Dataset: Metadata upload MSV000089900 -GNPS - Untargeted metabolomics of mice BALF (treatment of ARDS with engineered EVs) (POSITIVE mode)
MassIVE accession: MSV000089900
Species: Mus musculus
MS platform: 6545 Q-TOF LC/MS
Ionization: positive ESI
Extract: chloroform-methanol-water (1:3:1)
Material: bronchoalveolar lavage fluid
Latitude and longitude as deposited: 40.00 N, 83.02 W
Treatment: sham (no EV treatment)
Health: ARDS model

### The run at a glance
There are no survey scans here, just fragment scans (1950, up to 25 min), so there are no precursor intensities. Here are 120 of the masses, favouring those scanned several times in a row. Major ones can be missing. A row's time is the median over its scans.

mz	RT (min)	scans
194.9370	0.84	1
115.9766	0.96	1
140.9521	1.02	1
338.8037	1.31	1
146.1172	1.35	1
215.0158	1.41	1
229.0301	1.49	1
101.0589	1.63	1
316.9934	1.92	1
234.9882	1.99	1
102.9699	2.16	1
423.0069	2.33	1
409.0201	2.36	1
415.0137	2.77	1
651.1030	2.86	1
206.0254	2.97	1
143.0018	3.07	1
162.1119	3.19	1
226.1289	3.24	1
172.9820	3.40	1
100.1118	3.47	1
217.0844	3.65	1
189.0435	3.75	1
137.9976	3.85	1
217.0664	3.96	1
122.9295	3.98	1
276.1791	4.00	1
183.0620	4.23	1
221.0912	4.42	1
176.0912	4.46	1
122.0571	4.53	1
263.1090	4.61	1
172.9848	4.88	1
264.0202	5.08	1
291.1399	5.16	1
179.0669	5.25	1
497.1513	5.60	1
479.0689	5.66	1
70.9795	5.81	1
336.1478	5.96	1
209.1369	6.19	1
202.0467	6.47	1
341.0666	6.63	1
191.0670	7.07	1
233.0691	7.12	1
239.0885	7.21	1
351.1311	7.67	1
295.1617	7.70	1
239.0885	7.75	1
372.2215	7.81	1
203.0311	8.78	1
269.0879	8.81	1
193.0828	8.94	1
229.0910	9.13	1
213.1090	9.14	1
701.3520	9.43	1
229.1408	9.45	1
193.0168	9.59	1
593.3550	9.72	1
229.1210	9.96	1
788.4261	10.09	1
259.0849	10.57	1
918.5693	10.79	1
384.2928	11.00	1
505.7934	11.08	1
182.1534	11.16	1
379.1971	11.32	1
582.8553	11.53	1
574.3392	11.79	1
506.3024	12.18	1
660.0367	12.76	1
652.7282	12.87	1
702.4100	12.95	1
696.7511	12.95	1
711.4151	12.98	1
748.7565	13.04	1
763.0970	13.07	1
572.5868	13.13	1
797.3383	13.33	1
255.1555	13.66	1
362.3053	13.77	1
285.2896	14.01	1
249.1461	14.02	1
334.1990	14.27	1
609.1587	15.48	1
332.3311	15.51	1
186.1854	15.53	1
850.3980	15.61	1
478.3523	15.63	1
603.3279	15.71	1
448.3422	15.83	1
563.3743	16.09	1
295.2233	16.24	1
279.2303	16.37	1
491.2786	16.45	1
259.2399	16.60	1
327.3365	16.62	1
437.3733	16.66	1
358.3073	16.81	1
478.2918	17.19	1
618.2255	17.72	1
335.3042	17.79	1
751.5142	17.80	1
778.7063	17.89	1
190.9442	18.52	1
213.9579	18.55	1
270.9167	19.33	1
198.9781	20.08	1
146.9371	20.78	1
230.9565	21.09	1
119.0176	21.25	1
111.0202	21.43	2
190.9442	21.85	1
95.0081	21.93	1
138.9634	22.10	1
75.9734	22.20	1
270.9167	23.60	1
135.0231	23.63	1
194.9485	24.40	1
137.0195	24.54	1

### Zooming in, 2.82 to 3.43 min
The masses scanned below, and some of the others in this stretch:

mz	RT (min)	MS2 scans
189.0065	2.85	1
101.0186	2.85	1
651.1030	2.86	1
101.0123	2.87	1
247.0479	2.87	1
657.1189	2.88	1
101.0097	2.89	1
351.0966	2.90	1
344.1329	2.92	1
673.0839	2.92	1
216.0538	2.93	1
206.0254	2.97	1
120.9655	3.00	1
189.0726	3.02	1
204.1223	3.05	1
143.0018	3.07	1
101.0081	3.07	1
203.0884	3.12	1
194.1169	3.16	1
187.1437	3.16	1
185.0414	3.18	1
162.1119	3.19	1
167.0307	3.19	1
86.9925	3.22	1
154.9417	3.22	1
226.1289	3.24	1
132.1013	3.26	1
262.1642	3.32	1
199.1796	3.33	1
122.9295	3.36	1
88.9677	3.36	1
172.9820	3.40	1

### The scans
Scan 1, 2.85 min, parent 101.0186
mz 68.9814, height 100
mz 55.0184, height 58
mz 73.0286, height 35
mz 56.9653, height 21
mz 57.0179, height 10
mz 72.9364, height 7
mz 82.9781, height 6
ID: No confident formula. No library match.

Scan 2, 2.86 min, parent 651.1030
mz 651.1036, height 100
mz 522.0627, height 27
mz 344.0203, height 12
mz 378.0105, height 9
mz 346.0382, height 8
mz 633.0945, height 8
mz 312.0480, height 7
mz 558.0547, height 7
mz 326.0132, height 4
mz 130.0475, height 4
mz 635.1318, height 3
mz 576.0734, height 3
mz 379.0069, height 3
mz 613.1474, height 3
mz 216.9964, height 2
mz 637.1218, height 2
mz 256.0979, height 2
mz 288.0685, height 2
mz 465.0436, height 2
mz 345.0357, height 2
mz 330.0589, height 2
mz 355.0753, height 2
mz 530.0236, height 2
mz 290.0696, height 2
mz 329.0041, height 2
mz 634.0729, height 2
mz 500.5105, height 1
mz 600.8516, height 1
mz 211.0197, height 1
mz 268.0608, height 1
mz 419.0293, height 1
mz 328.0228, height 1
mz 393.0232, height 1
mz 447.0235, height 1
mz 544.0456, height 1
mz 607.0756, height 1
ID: Losses from the precursor: H2O to 633.0945, C5H7NO3 to 522.0627. Ranked ion formulas (unconfirmed): C22H27ClF3N2O15+, score 0.87; C25H23N4O17+, score 0.13. Top candidate: [M+H]+ of C22H26ClF3N2O15. Under C22H27ClF3N2O15+: assigned product ions: 634.0729 C22H24ClF3NO15+, 633.0945 C22H25ClF3N2O14+, 576.0734 C20H22ClF3NO13+, 290.0696 C7H16NO11+, 130.0475 C3H7F3NO+. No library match.

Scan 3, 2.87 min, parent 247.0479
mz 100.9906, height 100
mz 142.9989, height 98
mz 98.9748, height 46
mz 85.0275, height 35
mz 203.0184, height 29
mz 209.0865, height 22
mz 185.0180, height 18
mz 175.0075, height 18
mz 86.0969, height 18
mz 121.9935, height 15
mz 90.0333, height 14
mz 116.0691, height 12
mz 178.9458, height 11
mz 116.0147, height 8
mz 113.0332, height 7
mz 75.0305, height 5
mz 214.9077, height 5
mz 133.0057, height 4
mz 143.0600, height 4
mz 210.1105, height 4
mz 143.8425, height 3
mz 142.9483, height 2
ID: Losses from the precursor: C6H10O4 to 100.9906. No confident formula. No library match.

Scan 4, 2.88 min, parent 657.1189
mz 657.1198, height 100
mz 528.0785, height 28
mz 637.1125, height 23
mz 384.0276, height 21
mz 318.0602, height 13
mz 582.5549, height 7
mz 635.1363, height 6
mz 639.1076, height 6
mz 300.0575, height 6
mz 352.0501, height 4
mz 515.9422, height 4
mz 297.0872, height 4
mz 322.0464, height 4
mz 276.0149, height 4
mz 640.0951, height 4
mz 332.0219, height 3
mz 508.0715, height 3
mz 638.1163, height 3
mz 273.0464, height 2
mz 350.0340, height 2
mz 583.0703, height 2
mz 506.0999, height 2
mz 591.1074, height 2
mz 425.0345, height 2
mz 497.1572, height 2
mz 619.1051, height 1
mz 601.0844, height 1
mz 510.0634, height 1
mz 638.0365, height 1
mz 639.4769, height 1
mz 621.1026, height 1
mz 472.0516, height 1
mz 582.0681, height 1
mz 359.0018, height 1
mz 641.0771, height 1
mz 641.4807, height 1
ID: Losses from the precursor: H2O to 639.1076, HF to 637.1125, C5H7NO3 to 528.0785. No confident formula. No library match.

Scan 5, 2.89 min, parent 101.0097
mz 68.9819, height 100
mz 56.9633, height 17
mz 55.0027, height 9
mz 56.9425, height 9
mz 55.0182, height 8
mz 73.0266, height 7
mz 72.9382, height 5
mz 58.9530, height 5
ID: Likely inorganic or metal-containing ion. Estimated probability 0.80.

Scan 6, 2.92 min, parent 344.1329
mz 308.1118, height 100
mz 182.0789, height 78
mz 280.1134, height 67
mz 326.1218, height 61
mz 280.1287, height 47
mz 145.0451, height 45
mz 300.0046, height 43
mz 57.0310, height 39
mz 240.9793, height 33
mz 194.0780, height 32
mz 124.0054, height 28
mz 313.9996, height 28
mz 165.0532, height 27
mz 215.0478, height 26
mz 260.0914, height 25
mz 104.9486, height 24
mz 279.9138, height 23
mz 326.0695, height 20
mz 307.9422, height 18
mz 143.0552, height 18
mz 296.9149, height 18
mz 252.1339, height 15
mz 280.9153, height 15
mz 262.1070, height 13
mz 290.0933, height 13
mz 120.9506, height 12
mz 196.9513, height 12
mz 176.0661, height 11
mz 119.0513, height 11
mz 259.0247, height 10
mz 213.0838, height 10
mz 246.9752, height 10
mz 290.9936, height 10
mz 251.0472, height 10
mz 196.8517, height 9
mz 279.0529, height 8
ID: Tentative composition C15H22NO8+.

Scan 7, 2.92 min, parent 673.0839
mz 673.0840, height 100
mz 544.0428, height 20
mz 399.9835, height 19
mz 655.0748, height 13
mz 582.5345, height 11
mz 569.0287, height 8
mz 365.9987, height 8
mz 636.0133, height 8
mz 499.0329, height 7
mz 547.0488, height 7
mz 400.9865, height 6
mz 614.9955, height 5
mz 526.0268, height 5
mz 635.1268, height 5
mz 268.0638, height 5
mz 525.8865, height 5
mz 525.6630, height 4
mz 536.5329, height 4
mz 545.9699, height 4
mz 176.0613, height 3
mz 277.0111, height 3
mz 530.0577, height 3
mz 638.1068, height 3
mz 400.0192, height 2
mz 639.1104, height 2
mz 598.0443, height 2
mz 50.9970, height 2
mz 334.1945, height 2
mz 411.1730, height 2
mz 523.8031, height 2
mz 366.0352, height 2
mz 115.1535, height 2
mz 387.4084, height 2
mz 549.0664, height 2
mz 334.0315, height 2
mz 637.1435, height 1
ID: Losses from the precursor: H2O to 655.0748, C5H7NO3 to 544.0428. No confident formula. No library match.

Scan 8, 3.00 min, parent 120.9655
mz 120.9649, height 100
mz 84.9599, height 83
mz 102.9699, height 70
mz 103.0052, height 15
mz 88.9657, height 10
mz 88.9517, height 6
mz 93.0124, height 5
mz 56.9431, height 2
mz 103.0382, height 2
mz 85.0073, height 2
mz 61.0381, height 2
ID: Likely inorganic or metal-containing ion. Estimated probability 0.80.

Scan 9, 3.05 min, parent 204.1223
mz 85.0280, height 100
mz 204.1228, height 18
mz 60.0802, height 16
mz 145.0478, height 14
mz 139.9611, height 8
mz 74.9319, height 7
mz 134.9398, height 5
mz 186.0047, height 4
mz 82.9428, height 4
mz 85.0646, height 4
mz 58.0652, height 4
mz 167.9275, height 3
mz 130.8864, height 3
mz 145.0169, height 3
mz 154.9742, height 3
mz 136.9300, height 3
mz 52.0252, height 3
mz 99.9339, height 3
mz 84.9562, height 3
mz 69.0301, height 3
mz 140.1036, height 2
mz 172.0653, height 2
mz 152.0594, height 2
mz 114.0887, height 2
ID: The ion is C9H18NO4+. A better scan would help confirm this. Estimated probability 0.98.
Peak assignments:
60.0802 = C3H10N+
85.0280 = C4H5O2+
204.1228 = precursor

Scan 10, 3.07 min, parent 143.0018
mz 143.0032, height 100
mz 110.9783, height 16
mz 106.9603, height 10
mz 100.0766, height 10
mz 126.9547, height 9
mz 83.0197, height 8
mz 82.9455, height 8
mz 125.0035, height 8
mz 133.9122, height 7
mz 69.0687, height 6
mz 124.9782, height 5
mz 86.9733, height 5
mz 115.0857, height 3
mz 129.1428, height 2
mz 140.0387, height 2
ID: No confident formula. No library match.

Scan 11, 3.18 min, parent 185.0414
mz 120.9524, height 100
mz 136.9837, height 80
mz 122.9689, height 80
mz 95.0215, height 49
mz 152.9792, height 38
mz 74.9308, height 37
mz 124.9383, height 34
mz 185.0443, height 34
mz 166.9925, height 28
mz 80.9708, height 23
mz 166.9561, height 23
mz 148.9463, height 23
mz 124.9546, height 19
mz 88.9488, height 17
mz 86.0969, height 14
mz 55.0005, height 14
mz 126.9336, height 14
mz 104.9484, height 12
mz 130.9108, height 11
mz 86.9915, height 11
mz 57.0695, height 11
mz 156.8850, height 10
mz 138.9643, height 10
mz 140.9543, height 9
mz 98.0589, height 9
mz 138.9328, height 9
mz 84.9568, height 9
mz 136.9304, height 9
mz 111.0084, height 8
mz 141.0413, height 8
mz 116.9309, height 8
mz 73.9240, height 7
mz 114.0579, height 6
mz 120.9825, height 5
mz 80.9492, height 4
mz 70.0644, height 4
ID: No confident formula. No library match.

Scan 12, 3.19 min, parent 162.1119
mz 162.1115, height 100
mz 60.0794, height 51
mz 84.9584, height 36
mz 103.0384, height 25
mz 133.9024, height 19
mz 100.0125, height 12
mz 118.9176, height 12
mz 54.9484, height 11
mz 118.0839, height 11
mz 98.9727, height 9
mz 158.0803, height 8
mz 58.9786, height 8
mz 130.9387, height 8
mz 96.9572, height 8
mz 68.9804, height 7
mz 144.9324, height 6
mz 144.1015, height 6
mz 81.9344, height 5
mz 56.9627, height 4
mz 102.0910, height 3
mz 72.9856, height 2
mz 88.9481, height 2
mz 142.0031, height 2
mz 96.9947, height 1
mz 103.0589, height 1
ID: The ion is C7H16NO3+.

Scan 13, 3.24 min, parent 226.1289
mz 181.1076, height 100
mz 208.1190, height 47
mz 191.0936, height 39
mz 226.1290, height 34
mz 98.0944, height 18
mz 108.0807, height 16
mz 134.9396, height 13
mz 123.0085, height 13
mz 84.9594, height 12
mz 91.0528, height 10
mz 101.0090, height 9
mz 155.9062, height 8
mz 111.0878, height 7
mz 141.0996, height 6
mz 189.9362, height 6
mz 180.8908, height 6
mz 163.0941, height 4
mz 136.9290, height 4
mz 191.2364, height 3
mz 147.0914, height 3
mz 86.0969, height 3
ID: Tentative composition C9H16N5O2+. The call may need more than this one scan. Estimated probability 0.84.
Peak assignments:
108.0807 = C7H10N+
181.1076 = C8H13N4O+ (CH3NO lost)
208.1190 = C9H14N5O+ (H2O lost)
226.1290 = precursor

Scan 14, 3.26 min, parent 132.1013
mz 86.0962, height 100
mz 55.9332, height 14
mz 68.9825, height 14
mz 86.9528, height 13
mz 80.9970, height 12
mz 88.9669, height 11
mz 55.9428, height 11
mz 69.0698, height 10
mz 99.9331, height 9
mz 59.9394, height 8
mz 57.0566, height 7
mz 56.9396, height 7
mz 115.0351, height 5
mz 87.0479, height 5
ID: C6H14NO2+; most likely C6H13NO2 as [M+H]+. No structure assigned. Estimated probability 0.90. Likely class: Carboxylic acids and derivatives.
Peak assignments:
69.0698 = C5H9+ (CH5NO2 lost)
86.0962 = C5H12N+ (CH2O2 lost)
Ranked candidates for C6H13NO2 [M+H]+:
13% Isoleucine, CCC(C)C(N)C(=O)O
9% Leucine, CC(C)CC(N)C(=O)O
78% something else

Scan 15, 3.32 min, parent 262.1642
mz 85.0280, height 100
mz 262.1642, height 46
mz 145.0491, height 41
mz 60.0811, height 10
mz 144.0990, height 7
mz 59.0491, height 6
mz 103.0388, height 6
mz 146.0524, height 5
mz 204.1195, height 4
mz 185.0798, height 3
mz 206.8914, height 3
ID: Fragments are those of a acylcarnitine. Mass fits CAR 5:0;O, C12H23NO5, as [M+H]+.
Peak assignments:
59.0491 = C3H7O+
60.0811 = C3H10N+
85.0280 = C4H5O2+
103.0388 = C4H7O3+
145.0491 = C6H9O4+
262.1642 = precursor

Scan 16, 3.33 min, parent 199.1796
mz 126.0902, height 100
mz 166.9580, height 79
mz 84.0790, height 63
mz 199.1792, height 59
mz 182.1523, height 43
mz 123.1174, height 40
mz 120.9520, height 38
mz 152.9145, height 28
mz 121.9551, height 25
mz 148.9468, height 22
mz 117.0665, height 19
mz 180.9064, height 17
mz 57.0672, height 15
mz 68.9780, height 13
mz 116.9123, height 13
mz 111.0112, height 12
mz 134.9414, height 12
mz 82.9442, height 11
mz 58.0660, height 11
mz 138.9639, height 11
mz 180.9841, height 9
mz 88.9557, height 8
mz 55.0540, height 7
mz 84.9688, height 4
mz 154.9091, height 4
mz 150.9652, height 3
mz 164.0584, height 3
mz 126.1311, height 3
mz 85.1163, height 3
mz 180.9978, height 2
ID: Tentative composition C11H23N2O+. The call may need more than this one scan. Much of the strong signal is not assigned to this ion.

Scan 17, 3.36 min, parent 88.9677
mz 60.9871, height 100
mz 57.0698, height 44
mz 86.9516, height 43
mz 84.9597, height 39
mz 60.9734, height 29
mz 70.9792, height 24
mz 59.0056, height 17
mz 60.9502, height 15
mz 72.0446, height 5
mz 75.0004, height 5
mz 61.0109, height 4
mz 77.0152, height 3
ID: Likely inorganic or metal-containing ion. Estimated probability 0.80.

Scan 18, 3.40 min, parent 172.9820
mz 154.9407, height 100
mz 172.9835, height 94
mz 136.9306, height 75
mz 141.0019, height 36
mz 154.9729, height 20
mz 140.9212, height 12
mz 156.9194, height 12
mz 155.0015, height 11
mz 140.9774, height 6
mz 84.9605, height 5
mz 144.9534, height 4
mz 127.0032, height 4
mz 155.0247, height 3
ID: Likely inorganic or metal-containing ion. Estimated probability 0.80.

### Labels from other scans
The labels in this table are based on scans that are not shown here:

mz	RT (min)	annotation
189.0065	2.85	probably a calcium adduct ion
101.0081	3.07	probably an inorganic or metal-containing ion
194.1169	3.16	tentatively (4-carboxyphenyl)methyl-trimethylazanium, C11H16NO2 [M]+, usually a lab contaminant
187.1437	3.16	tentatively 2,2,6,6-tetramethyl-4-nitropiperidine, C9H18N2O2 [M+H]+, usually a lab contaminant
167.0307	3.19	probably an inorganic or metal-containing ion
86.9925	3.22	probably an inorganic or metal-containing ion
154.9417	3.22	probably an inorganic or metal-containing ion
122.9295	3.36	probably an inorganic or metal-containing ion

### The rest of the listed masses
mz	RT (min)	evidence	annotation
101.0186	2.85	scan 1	unknown
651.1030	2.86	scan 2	unknown
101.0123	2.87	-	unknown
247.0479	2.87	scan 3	unknown
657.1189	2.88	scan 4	unknown
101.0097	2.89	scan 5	probably an inorganic or metal-containing ion
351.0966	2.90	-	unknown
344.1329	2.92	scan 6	tentatively C15H22NO8+
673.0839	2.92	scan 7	unknown
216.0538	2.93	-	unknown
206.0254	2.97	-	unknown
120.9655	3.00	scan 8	probably an inorganic or metal-containing ion
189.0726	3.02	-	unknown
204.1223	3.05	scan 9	probably C9H18NO4+
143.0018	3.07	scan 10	unknown
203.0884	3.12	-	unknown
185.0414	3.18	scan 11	unknown
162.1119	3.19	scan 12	probably C7H16NO3+
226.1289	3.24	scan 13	tentatively C9H16N5O2+
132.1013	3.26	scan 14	probably C6H13NO2 [M+H]+
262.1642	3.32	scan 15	CAR 5:0;O, C12H23NO5 [M+H]+
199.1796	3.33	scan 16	tentatively C11H23N2O+ (the spectrum may be mixed)
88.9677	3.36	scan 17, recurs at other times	probably an inorganic or metal-containing ion (perhaps background, or a peak's tail)
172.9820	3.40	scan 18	probably an inorganic or metal-containing ion